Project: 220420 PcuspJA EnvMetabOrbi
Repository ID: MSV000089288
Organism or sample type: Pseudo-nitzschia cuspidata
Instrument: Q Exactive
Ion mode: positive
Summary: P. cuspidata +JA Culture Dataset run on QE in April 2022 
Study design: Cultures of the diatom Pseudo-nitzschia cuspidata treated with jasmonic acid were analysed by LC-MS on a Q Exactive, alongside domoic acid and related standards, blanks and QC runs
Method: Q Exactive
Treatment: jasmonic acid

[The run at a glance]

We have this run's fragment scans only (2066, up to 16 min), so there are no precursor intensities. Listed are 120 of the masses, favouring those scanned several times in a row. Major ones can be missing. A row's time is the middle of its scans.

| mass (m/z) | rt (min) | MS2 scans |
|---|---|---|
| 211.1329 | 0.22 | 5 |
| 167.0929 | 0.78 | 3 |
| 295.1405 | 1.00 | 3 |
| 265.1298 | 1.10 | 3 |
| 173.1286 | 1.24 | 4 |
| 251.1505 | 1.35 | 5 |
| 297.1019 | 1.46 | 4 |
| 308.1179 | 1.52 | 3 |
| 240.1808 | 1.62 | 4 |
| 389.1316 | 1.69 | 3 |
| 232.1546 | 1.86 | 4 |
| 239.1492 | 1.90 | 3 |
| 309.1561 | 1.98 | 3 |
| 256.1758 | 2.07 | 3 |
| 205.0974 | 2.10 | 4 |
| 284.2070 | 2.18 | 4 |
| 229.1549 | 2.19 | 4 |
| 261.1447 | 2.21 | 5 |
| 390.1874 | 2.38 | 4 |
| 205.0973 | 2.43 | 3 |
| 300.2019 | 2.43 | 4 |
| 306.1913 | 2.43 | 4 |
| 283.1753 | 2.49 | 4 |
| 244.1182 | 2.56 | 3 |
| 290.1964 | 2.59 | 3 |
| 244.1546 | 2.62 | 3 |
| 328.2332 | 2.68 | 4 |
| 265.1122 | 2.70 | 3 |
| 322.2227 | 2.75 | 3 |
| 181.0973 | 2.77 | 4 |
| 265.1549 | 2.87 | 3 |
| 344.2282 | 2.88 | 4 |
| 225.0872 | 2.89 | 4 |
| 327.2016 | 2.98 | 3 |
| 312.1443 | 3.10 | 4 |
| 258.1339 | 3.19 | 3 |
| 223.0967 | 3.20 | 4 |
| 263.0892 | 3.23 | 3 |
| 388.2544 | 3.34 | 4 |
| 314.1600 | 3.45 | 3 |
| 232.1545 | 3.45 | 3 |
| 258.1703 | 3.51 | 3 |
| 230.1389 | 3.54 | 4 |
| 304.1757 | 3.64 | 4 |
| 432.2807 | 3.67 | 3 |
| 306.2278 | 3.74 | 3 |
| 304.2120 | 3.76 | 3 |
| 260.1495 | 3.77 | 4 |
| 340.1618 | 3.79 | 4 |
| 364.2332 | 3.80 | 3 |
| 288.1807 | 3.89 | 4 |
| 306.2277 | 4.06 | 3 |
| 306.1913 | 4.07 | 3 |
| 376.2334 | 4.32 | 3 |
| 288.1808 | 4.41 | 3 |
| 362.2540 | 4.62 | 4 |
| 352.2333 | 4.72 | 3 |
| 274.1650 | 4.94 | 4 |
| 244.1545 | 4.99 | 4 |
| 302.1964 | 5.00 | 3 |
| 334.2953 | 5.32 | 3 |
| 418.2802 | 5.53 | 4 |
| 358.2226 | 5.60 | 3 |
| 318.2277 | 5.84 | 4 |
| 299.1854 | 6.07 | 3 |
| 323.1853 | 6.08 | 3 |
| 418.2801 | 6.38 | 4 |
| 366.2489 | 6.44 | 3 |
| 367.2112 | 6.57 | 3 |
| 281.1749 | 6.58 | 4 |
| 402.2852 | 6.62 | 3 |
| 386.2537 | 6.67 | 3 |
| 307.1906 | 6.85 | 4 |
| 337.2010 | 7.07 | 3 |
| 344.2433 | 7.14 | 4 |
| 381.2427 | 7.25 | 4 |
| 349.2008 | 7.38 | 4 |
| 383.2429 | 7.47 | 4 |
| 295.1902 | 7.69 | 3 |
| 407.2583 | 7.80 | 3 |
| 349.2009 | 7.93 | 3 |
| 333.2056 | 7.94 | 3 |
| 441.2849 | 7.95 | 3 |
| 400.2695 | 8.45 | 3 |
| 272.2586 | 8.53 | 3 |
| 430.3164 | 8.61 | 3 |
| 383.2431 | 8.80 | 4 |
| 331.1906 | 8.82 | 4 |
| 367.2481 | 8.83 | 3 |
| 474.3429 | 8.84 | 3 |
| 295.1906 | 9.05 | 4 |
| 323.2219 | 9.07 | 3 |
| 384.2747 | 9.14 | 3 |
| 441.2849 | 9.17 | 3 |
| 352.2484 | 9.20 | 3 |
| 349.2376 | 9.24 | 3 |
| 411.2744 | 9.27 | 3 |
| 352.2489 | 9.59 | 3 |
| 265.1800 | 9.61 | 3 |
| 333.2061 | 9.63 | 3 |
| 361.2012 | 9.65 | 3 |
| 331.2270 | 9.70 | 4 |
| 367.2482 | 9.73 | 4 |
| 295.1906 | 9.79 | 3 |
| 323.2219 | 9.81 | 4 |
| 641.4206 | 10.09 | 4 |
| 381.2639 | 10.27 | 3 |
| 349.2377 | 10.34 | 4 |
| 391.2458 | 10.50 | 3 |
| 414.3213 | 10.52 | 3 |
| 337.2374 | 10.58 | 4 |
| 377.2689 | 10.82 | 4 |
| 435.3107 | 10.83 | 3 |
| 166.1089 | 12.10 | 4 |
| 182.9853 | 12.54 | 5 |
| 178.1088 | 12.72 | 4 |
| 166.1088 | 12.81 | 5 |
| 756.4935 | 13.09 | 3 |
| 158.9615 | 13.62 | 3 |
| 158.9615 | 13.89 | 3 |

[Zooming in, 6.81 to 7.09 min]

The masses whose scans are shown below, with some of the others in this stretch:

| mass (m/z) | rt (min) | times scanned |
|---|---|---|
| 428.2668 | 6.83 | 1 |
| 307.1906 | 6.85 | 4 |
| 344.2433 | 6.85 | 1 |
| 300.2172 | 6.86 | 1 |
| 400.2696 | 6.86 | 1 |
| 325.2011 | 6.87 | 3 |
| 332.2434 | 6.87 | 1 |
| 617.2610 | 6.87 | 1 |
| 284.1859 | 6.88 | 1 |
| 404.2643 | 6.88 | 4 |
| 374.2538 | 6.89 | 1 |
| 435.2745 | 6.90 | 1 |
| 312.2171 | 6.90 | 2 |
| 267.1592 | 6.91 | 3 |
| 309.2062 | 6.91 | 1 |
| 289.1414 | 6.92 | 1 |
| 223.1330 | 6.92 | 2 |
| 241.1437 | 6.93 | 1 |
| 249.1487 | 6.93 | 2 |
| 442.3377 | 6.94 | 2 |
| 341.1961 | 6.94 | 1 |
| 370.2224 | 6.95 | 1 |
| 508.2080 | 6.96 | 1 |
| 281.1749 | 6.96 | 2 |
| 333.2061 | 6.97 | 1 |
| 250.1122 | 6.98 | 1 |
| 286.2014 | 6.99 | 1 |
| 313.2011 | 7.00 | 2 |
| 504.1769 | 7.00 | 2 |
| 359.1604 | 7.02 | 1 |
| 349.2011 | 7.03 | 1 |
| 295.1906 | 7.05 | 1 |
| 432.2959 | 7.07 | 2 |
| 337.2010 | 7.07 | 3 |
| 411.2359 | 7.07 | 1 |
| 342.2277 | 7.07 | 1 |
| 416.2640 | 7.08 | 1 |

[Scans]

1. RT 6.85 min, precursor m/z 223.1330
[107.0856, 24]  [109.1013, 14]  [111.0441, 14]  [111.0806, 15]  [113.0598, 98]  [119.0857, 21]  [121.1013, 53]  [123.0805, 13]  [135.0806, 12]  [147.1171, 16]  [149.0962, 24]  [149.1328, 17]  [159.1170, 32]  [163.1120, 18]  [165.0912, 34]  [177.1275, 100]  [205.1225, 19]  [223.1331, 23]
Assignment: Ion formula C13H19O3+; adduct and structure open.
Peak formulas, by exact mass:
- 107.0856 C8H11+
- 109.1013 C8H13+
- 111.0441 C6H7O2+
- 111.0806 C7H11O+
- 113.0598 C6H9O2+
- 119.0857 C9H11+
- 135.0806 C9H11O+ (C4H8O2 lost)
- 147.1171 C11H15+ (C2H4O3 lost)
- 149.0962 C10H13O+ (C3H6O2 lost)
- 149.1328 C11H17+ (C2H2O3 lost)
- 163.1120 C11H15O+ (C2H4O2 lost)
- 165.0912 C10H13O2+ (C3H6O lost)
- 177.1275 C12H17O+ (CH2O2 lost)
- 205.1225 C13H17O2+ (H2O lost)
- 223.1331 C13H19O3+ precursor

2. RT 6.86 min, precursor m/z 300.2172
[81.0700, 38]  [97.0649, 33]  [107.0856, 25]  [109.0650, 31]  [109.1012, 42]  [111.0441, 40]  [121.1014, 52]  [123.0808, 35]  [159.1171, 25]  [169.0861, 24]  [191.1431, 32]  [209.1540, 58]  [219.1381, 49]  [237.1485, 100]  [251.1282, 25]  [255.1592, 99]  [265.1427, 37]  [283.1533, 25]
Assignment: C16H30NO4+; most likely C16H26O4 as [M+NH4]+. No structure assigned.
Peak formulas, by exact mass:
- 81.0700 C6H9+
- 97.0649 C6H9O+
- 107.0856 C8H11+
- 109.0650 C7H9O+
- 109.1012 C8H13+
- 111.0441 C6H7O2+
- 169.0861 C9H13O3+
- 191.1431 C13H19O+
- 209.1540 C13H21O2+ (C3H9NO2 lost)
- 219.1381 C14H19O2+
- 237.1485 C14H21O3+
- 255.1592 C14H23O4+ (C2H7N lost)

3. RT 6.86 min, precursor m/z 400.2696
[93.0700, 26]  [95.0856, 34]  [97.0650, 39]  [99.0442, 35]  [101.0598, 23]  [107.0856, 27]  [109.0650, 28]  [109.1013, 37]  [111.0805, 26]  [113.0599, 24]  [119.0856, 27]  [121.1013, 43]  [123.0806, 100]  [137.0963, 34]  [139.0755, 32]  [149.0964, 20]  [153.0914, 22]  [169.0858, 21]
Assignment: C21H38NO6+; most likely C21H34O6 as [M+NH4]+. No structure assigned.
Peak formulas, by exact mass:
- 93.0700 C7H9+
- 95.0856 C7H11+
- 97.0650 C6H9O+
- 99.0442 C5H7O2+
- 101.0598 C5H9O2+
- 107.0856 C8H11+
- 109.0650 C7H9O+
- 109.1013 C8H13+
- 111.0805 C7H11O+
- 113.0599 C6H9O2+
- 119.0856 C9H11+
- 139.0755 C8H11O2+
- 149.0964 C10H13O+
- 153.0914 C9H13O2+
- 169.0858 C9H13O3+

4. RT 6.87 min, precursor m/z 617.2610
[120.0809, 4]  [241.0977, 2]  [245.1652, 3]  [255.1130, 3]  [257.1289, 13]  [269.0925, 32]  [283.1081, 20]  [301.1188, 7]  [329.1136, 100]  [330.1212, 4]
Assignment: Ranked ion formulas (unconfirmed): C33H37N4O8+, score 0.23. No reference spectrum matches.

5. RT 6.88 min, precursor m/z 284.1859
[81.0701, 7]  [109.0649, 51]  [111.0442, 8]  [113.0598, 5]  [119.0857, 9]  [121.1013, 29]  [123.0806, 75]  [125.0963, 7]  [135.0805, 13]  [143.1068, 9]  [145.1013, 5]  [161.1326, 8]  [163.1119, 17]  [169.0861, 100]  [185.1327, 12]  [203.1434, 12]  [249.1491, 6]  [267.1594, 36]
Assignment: C15H26NO4+; most likely C15H22O4 as [M+NH4]+. No structure assigned.
Peak formulas, by exact mass:
- 81.0701 C6H9+
- 109.0649 C7H9O+
- 111.0442 C6H7O2+
- 113.0598 C6H9O2+
- 119.0857 C9H11+
- 125.0963 C8H13O+
- 135.0805 C9H11O+
- 143.1068 C8H15O2+
- 145.1013 C11H13+
- 161.1326 C12H17+
- 163.1119 C11H15O+
- 169.0861 C9H13O3+
- 185.1327 C14H17+
- 203.1434 C14H19O+
- 249.1491 C15H21O3+ (H2O + NH3 lost)
- 267.1594 C15H23O4+ (NH3 lost)

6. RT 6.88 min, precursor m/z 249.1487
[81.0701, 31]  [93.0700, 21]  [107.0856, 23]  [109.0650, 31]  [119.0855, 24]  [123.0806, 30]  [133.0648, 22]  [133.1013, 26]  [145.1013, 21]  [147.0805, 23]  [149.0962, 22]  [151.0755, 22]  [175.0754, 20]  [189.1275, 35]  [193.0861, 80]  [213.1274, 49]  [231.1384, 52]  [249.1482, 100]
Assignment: Ion formula C15H21O3+; adduct and structure open.
Peak formulas, by exact mass:
- 81.0701 C6H9+
- 93.0700 C7H9+
- 107.0856 C8H11+
- 109.0650 C7H9O+
- 119.0855 C9H11+
- 133.0648 C9H9O+
- 145.1013 C11H13+
- 147.0805 C10H11O+
- 149.0962 C10H13O+
- 151.0755 C9H11O2+ (C6H10O lost)
- 175.0754 C11H11O2+ (C4H10O lost)
- 189.1275 C13H17O+ (C2H4O2 lost)
- 193.0861 C11H13O3+ (C4H8 lost)
- 213.1274 C15H17O+ (2 H2O lost)
- 231.1384 C15H19O2+ (H2O lost)
- 249.1482 C15H21O3+ precursor

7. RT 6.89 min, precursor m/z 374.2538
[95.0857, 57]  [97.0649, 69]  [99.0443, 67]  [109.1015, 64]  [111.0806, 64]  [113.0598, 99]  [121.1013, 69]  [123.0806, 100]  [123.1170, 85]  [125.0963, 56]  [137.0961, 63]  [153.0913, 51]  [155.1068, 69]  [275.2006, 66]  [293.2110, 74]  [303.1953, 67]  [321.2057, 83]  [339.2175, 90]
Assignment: C19H36NO6+; most likely C19H32O6 as [M+NH4]+. No structure assigned.
Peak formulas, by exact mass:
- 95.0857 C7H11+
- 97.0649 C6H9O+
- 99.0443 C5H7O2+
- 109.1015 C8H13+
- 111.0806 C7H11O+
- 113.0598 C6H9O2+
- 123.1170 C9H15+
- 125.0963 C8H13O+
- 153.0913 C9H13O2+
- 155.1068 C9H15O2+
- 275.2006 C18H27O2+
- 293.2110 C18H29O3+
- 303.1953 C19H27O3+
- 321.2057 C19H29O4+ (2 H2O + NH3 lost)
- 339.2175 C19H31O5+ (H2O + NH3 lost)

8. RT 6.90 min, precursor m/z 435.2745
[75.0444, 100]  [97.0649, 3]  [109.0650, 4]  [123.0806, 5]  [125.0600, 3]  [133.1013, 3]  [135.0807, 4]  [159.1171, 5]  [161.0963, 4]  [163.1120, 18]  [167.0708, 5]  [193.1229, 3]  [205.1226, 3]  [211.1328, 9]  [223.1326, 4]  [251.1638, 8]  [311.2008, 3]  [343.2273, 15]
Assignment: Ion formula C25H39O6+; adduct and structure open.
Peak formulas, by exact mass:
- 75.0444 C3H7O2+
- 135.0807 C9H11O+
- 161.0963 C11H13O+
- 163.1120 C11H15O+
- 167.0708 C9H11O3+
- 211.1328 C12H19O3+
- 223.1326 C13H19O3+
- 251.1638 C15H23O3+
- 343.2273 C22H31O3+ (C3H8O3 lost)

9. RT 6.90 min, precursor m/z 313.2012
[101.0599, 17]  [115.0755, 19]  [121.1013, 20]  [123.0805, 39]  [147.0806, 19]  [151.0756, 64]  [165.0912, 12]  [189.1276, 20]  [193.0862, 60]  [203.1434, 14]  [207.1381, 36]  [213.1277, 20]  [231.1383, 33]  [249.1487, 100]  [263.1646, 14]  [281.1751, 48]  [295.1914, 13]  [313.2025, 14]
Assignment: Ion formula C17H29O5+; adduct and structure open.
Peak formulas, by exact mass:
- 101.0599 C5H9O2+
- 115.0755 C6H11O2+
- 147.0806 C10H11O+
- 151.0756 C9H11O2+
- 165.0912 C10H13O2+
- 203.1434 C14H19O+
- 207.1381 C13H19O2+
- 213.1277 C15H17O+
- 231.1383 C15H19O2+
- 249.1487 C15H21O3+
- 263.1646 C16H23O3+
- 281.1751 C16H25O4+ (CH4O lost)
- 295.1914 C17H27O4+ (H2O lost)
- 313.2025 C17H29O5+ precursor

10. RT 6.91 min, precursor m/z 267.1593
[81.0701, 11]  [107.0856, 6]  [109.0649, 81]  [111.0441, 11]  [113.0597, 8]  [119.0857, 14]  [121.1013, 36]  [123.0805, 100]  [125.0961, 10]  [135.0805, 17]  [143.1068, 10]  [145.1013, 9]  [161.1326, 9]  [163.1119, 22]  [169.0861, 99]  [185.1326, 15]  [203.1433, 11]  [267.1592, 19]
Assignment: Ion formula C15H23O4+; adduct and structure open.
Peak formulas, by exact mass:
- 81.0701 C6H9+
- 107.0856 C8H11+
- 109.0649 C7H9O+
- 111.0441 C6H7O2+
- 113.0597 C6H9O2+
- 119.0857 C9H11+
- 125.0961 C8H13O+
- 135.0805 C9H11O+
- 143.1068 C8H15O2+
- 145.1013 C11H13+
- 161.1326 C12H17+
- 163.1119 C11H15O+
- 169.0861 C9H13O3+ (C6H10O lost)
- 185.1326 C14H17+
- 203.1433 C14H19O+ (CH2O2 + H2O lost)
- 267.1592 C15H23O4+ precursor

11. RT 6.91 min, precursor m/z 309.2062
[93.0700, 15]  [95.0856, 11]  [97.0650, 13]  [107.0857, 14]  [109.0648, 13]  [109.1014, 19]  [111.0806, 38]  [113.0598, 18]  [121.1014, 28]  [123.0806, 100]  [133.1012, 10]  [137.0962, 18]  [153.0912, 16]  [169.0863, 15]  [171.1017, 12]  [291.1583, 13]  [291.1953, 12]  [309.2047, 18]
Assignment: Ion formula C18H29O4+; adduct and structure open.
Peak formulas, by exact mass:
- 93.0700 C7H9+
- 95.0856 C7H11+
- 97.0650 C6H9O+
- 107.0857 C8H11+
- 109.0648 C7H9O+
- 109.1014 C8H13+
- 111.0806 C7H11O+
- 113.0598 C6H9O2+
- 153.0912 C9H13O2+
- 169.0863 C9H13O3+
- 171.1017 C9H15O3+
- 291.1953 C18H27O3+ (H2O lost)
- 309.2047 C18H29O4+ precursor

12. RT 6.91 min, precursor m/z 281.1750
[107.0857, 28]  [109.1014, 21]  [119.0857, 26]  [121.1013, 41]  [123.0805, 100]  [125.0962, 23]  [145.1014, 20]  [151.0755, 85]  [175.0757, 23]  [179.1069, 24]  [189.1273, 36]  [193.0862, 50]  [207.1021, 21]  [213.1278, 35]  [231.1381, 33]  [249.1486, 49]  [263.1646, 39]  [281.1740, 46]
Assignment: Ion formula C16H25O4+; adduct and structure open.
Peak formulas, by exact mass:
- 107.0857 C8H11+
- 109.1014 C8H13+
- 119.0857 C9H11+
- 125.0962 C8H13O+
- 145.1014 C11H13+
- 151.0755 C9H11O2+
- 179.1069 C11H15O2+
- 189.1273 C13H17O+ (C3H8O3 lost)
- 193.0862 C11H13O3+ (C5H12O lost)
- 207.1021 C12H15O3+ (C4H10O lost)
- 213.1278 C15H17O+
- 231.1381 C15H19O2+
- 249.1486 C15H21O3+ (CH4O lost)
- 263.1646 C16H23O3+ (H2O lost)
- 281.1740 C16H25O4+ precursor

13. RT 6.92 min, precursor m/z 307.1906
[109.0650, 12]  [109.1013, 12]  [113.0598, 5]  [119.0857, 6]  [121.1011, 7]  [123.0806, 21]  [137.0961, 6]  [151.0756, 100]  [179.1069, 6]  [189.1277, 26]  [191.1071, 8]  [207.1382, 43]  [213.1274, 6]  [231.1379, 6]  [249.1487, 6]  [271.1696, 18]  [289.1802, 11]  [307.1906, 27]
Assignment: Ion formula C18H27O4+; adduct and structure open.
Peak formulas, by exact mass:
- 109.0650 C7H9O+
- 109.1013 C8H13+
- 113.0598 C6H9O2+
- 119.0857 C9H11+
- 151.0756 C9H11O2+
- 179.1069 C11H15O2+
- 189.1277 C13H17O+
- 191.1071 C12H15O2+
- 207.1382 C13H19O2+
- 213.1274 C15H17O+
- 231.1379 C15H19O2+ (C3H8O2 lost)
- 249.1487 C15H21O3+ (C3H6O lost)
- 271.1696 C18H23O2+ (2 H2O lost)
- 289.1802 C18H25O3+ (H2O lost)
- 307.1906 C18H27O4+ precursor

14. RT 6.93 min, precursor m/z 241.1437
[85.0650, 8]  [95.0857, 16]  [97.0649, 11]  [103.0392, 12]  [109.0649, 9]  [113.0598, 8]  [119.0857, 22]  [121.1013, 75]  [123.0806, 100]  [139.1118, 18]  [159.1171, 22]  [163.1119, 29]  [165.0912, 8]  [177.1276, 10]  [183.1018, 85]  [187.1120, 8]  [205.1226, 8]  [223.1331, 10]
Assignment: C13H21O4+; most likely C13H20O4 as [M+H]+. No structure assigned.
Peak formulas, by exact mass:
- 85.0650 C5H9O+
- 95.0857 C7H11+
- 97.0649 C6H9O+
- 103.0392 C4H7O3+
- 109.0649 C7H9O+
- 113.0598 C6H9O2+
- 119.0857 C9H11+
- 139.1118 C9H15O+
- 163.1119 C11H15O+ (C2H6O3 lost)
- 165.0912 C10H13O2+ (C3H8O2 lost)
- 177.1276 C12H17O+ (CH2O2 + H2O lost)
- 183.1018 C10H15O3+ (C3H6O lost)
- 187.1120 C13H15O+ (3 H2O lost)
- 205.1226 C13H17O2+ (2 H2O lost)
- 223.1331 C13H19O3+ (H2O lost)

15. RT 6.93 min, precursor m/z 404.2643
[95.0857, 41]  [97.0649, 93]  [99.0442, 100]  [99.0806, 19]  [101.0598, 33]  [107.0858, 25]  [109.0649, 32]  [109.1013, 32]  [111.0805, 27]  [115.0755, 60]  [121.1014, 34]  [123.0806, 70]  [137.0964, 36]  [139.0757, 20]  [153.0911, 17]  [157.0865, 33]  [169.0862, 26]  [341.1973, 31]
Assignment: C20H38NO7+; most likely C20H34O7 as [M+NH4]+. No structure assigned.
Peak formulas, by exact mass:
- 95.0857 C7H11+
- 97.0649 C6H9O+
- 99.0442 C5H7O2+
- 99.0806 C6H11O+
- 101.0598 C5H9O2+
- 107.0858 C8H11+
- 109.0649 C7H9O+
- 109.1013 C8H13+
- 111.0805 C7H11O+
- 115.0755 C6H11O2+
- 139.0757 C8H11O2+
- 153.0911 C9H13O2+
- 157.0865 C8H13O3+
- 169.0862 C9H13O3+

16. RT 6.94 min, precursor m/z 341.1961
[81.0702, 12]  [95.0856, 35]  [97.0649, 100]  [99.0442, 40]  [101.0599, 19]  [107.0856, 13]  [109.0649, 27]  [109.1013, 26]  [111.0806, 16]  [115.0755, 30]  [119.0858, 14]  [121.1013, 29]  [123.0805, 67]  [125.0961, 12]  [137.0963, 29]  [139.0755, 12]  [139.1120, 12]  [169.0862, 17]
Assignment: Ion formula probably C18H29O6+.
Peak formulas, by exact mass:
- 81.0702 C6H9+
- 95.0856 C7H11+
- 97.0649 C6H9O+
- 99.0442 C5H7O2+
- 101.0599 C5H9O2+
- 107.0856 C8H11+
- 109.0649 C7H9O+
- 109.1013 C8H13+
- 111.0806 C7H11O+
- 115.0755 C6H11O2+
- 119.0858 C9H11+
- 125.0961 C8H13O+
- 139.0755 C8H11O2+
- 139.1120 C9H15O+
- 169.0862 C9H13O3+

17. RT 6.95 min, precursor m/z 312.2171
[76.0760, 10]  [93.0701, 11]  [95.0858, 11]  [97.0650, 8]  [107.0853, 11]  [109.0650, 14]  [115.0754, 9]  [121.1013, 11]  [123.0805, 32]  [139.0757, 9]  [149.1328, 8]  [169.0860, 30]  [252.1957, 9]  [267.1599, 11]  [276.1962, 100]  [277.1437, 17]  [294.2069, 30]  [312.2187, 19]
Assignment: Ion formula C17H30NO4+; adduct and structure open.
Peak formulas, by exact mass:
- 76.0760 C3H10NO+
- 93.0701 C7H9+
- 95.0858 C7H11+
- 97.0650 C6H9O+
- 107.0853 C8H11+
- 109.0650 C7H9O+
- 115.0754 C6H11O2+
- 139.0757 C8H11O2+
- 149.1328 C11H17+
- 169.0860 C9H13O3+
- 252.1957 C15H26NO2+ (C2H4O2 lost)
- 267.1599 C15H23O4+ (C2H7N lost)
- 276.1962 C17H26NO2+ (2 H2O lost)
- 294.2069 C17H28NO3+ (H2O lost)
- 312.2187 C17H30NO4+ precursor

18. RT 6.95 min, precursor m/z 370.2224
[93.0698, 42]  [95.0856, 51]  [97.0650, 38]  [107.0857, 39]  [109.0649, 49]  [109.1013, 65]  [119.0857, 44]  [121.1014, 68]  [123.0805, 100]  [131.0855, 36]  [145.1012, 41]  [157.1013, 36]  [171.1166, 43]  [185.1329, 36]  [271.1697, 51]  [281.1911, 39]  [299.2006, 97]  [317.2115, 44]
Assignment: Ion formula probably C19H32NO6+. This ion alone may not settle the call.
Peak formulas, by exact mass:
- 93.0698 C7H9+
- 95.0856 C7H11+
- 97.0650 C6H9O+
- 107.0857 C8H11+
- 109.0649 C7H9O+
- 109.1013 C8H13+
- 119.0857 C9H11+
- 131.0855 C10H11+
- 145.1012 C11H13+
- 157.1013 C12H13+
- 171.1166 C13H15+
- 185.1329 C14H17+
- 271.1697 C18H23O2+

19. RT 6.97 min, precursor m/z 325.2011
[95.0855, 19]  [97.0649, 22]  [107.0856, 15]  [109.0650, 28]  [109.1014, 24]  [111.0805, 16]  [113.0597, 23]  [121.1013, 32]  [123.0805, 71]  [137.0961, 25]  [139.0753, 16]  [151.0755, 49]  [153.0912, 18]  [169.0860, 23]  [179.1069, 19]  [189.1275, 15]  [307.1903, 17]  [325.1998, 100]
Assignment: Ion formula C18H29O5+; adduct and structure open.
Peak formulas, by exact mass:
- 95.0855 C7H11+
- 97.0649 C6H9O+
- 107.0856 C8H11+
- 109.0650 C7H9O+
- 109.1014 C8H13+
- 111.0805 C7H11O+
- 113.0597 C6H9O2+
- 139.0753 C8H11O2+
- 151.0755 C9H11O2+
- 153.0912 C9H13O2+
- 169.0860 C9H13O3+
- 179.1069 C11H15O2+
- 189.1275 C13H17O+
- 307.1903 C18H27O4+ (H2O lost)
- 325.1998 C18H29O5+ precursor

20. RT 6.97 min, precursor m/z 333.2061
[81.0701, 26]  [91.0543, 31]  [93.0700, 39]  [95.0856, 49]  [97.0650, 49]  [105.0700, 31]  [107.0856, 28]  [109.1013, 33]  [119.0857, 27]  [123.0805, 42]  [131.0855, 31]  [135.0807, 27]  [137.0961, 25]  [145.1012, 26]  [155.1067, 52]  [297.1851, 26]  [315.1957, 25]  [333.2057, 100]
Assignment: Ion formula C20H29O4+; adduct and structure open.
Peak formulas, by exact mass:
- 81.0701 C6H9+
- 91.0543 C7H7+
- 93.0700 C7H9+
- 95.0856 C7H11+
- 97.0650 C6H9O+
- 105.0700 C8H9+
- 107.0856 C8H11+
- 109.1013 C8H13+
- 119.0857 C9H11+
- 131.0855 C10H11+
- 135.0807 C9H11O+
- 145.1012 C11H13+
- 155.1067 C9H15O2+
- 297.1851 C20H25O2+ (2 H2O lost)
- 315.1957 C20H27O3+ (H2O lost)
- 333.2057 C20H29O4+ precursor

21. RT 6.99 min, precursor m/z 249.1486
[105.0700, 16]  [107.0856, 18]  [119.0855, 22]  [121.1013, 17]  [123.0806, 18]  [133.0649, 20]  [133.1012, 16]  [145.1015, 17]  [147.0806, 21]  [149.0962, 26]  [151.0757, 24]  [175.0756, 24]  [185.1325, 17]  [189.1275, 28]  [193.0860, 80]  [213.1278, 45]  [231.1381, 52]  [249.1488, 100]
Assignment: Ion formula C15H21O3+; adduct and structure open.
Peak formulas, by exact mass:
- 105.0700 C8H9+
- 107.0856 C8H11+
- 119.0855 C9H11+
- 133.0649 C9H9O+
- 145.1015 C11H13+
- 147.0806 C10H11O+
- 149.0962 C10H13O+
- 151.0757 C9H11O2+ (C6H10O lost)
- 175.0756 C11H11O2+ (C4H10O lost)
- 185.1325 C14H17+ (CH2O2 + H2O lost)
- 189.1275 C13H17O+ (C2H4O2 lost)
- 193.0860 C11H13O3+ (C4H8 lost)
- 213.1278 C15H17O+ (2 H2O lost)
- 231.1381 C15H19O2+ (H2O lost)
- 249.1488 C15H21O3+ precursor

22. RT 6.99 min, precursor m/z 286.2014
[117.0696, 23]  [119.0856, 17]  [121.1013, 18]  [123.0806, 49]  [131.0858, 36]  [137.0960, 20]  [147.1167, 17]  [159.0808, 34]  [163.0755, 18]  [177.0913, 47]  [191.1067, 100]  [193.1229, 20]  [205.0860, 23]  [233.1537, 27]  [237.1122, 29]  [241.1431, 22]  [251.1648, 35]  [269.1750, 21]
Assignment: C15H28NO4+; most likely C15H24O4 as [M+NH4]+. No structure assigned.
Peak formulas, by exact mass:
- 117.0696 C9H9+
- 119.0856 C9H11+
- 131.0858 C10H11+
- 147.1167 C11H15+
- 191.1067 C12H15O2+
- 193.1229 C12H17O2+
- 233.1537 C15H21O2+ (2 H2O + NH3 lost)
- 241.1431 C13H21O4+ (C2H7N lost)
- 251.1648 C15H23O3+ (H2O + NH3 lost)
- 269.1750 C15H25O4+ (NH3 lost)

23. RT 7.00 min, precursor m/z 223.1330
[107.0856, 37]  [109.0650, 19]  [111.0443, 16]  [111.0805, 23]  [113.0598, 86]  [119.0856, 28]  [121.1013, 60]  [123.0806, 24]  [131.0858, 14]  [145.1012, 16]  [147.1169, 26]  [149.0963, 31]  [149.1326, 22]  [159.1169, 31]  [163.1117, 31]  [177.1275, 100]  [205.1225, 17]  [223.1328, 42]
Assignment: Appears at about the same time as scan 14, and together they fit one molecule, C13H20O4, as [M+H]+ there and [M+H-H2O]+ here. That would make the ion C13H19O3+.
Peak formulas, by exact mass:
- 107.0856 C8H11+
- 109.0650 C7H9O+
- 111.0443 C6H7O2+
- 111.0805 C7H11O+
- 113.0598 C6H9O2+
- 119.0856 C9H11+
- 131.0858 C10H11+ (C3H8O3 lost)
- 145.1012 C11H13+ (C2H6O3 lost)
- 147.1169 C11H15+ (C2H4O3 lost)
- 149.0963 C10H13O+ (C3H6O2 lost)
- 149.1326 C11H17+ (C2H2O3 lost)
- 163.1117 C11H15O+ (C2H4O2 lost)
- 177.1275 C12H17O+ (CH2O2 lost)
- 205.1225 C13H17O2+ (H2O lost)
- 223.1328 C13H19O3+ precursor

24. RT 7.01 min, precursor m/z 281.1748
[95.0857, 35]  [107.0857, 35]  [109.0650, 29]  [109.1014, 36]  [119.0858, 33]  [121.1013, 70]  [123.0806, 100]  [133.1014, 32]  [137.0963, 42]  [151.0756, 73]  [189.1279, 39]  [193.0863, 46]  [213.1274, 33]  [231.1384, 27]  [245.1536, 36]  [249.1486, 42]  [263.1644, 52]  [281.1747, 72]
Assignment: Ion formula C16H25O4+; adduct and structure open.
Peak formulas, by exact mass:
- 95.0857 C7H11+
- 107.0857 C8H11+
- 109.0650 C7H9O+
- 109.1014 C8H13+
- 119.0858 C9H11+
- 151.0756 C9H11O2+
- 189.1279 C13H17O+ (C3H8O3 lost)
- 193.0863 C11H13O3+ (C5H12O lost)
- 213.1274 C15H17O+
- 231.1384 C15H19O2+
- 245.1536 C16H21O2+ (2 H2O lost)
- 249.1486 C15H21O3+ (CH4O lost)
- 263.1644 C16H23O3+ (H2O lost)
- 281.1747 C16H25O4+ precursor

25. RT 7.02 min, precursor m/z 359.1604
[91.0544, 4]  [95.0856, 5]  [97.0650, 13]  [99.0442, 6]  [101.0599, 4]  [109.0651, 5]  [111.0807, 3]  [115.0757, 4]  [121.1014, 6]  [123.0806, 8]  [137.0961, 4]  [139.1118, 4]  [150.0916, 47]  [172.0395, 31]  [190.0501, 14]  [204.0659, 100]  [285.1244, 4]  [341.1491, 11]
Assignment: Ion formula C19H23N2O5+; adduct and structure open.
Peak formulas, by exact mass:
- 95.0856 C7H11+
- 97.0650 C6H9O+
- 99.0442 C5H7O2+
- 109.0651 C7H9O+
- 115.0757 C6H11O2+
- 139.1118 C9H15O+
- 150.0916 C9H12NO+
- 172.0395 C10H6NO2+
- 190.0501 C10H8NO3+
- 204.0659 C11H10NO3+
- 285.1244 C16H17N2O3+ (C3H6O2 lost)
- 341.1491 C19H21N2O4+ (H2O lost)

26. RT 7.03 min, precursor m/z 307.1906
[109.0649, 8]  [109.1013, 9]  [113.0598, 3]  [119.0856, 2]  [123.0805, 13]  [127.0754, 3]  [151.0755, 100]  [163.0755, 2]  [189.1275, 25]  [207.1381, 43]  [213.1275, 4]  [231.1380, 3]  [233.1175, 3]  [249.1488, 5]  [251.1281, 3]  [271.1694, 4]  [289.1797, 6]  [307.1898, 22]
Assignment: Ion formula C18H27O4+; adduct and structure open.
Peak formulas, by exact mass:
- 109.0649 C7H9O+
- 109.1013 C8H13+
- 151.0755 C9H11O2+
- 189.1275 C13H17O+
- 207.1381 C13H19O2+
- 249.1488 C15H21O3+ (C3H6O lost)
- 271.1694 C18H23O2+ (2 H2O lost)
- 289.1797 C18H25O3+ (H2O lost)
- 307.1898 C18H27O4+ precursor

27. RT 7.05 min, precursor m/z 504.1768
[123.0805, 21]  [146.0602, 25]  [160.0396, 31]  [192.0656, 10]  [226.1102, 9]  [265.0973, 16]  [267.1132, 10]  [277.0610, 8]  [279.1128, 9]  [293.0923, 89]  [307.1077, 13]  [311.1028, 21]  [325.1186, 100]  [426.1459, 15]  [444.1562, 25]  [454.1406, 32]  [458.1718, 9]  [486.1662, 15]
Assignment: C27H26N3O7+; most likely C27H25N3O7 as [M+H]+. No structure assigned.
Peak formulas, by exact mass:
- 146.0602 C9H8NO+
- 160.0396 C9H6NO2+
- 192.0656 C10H10NO3+
- 265.0973 C16H13N2O2+
- 267.1132 C16H15N2O2+
- 277.0610 C16H9N2O3+
- 279.1128 C17H15N2O2+
- 293.0923 C17H13N2O3+
- 307.1077 C18H15N2O3+
- 311.1028 C17H15N2O4+
- 325.1186 C18H17N2O4+
- 426.1459 C25H20N3O4+ (C2H6O3 lost)
- 444.1562 C25H22N3O5+ (C2H4O2 lost)
- 454.1406 C26H20N3O5+
- 458.1718 C26H24N3O5+ (CH2O2 lost)
- 486.1662 C27H24N3O6+ (H2O lost)

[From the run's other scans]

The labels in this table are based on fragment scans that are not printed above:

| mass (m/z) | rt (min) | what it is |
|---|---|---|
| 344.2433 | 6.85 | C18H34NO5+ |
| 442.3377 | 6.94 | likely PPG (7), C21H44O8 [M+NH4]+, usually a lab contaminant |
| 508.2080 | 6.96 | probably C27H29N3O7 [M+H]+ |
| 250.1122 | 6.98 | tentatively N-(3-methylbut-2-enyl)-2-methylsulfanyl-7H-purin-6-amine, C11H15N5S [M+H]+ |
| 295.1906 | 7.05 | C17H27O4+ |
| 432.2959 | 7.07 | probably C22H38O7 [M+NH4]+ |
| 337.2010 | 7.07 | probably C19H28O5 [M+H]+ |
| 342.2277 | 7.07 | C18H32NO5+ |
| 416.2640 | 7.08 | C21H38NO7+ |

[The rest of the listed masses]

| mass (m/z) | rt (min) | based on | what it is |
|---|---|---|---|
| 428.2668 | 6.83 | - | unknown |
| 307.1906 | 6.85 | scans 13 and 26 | C18H27O4+ |
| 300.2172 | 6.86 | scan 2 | probably C16H26O4 [M+NH4]+ |
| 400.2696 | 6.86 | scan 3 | probably C21H34O6 [M+NH4]+ |
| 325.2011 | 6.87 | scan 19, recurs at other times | C18H29O5+ (perhaps background, or a peak's tail) |
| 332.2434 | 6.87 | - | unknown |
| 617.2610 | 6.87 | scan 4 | unknown |
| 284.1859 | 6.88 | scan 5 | probably C15H22O4 [M+NH4]+ |
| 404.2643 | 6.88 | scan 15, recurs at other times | probably C20H34O7 [M+NH4]+ (perhaps background, or a peak's tail) |
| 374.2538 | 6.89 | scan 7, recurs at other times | probably C19H32O6 [M+NH4]+ (perhaps background, or a peak's tail) |
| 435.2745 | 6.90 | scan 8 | C25H39O6+ |
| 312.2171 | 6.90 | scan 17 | C17H30NO4+ |
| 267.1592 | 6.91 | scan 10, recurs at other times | C15H23O4+ (perhaps background, or a peak's tail) |
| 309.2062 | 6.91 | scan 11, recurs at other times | C18H29O4+ (perhaps background, or a peak's tail) |
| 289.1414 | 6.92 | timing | probably [M+Na]+ of the molecule that gives 284.1859 (C15H22O4) |
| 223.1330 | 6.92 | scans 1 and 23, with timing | probably [M+H-H2O]+ of the molecule that gives 241.1437 (C13H20O4) |
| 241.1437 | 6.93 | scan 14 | probably C13H20O4 [M+H]+ |
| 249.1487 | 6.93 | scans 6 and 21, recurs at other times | C15H21O3+ (perhaps background, or a peak's tail) |
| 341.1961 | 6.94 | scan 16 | tentatively C18H29O6+ |
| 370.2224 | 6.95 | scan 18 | tentatively C19H32NO6+ |
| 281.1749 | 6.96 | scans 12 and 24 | C16H25O4+ |
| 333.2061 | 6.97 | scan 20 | C20H29O4+ |
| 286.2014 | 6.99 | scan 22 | probably C15H24O4 [M+NH4]+ |
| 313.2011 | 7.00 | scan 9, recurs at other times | C17H29O5+ (perhaps background, or a peak's tail) |
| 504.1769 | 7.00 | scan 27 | probably C27H25N3O7 [M+H]+ |
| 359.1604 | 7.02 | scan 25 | C19H23N2O5+ |
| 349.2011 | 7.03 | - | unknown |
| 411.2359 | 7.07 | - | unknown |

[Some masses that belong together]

- At 6.88 min, 2 masses probably come from one molecule, C15H22O4: 284.1859 [M+NH4]+ and 289.1414 [M+Na]+.
- At 6.93 min, 2 masses probably come from one molecule, C13H20O4: 241.1437 [M+H]+ and 223.1330 [M+H-H2O]+.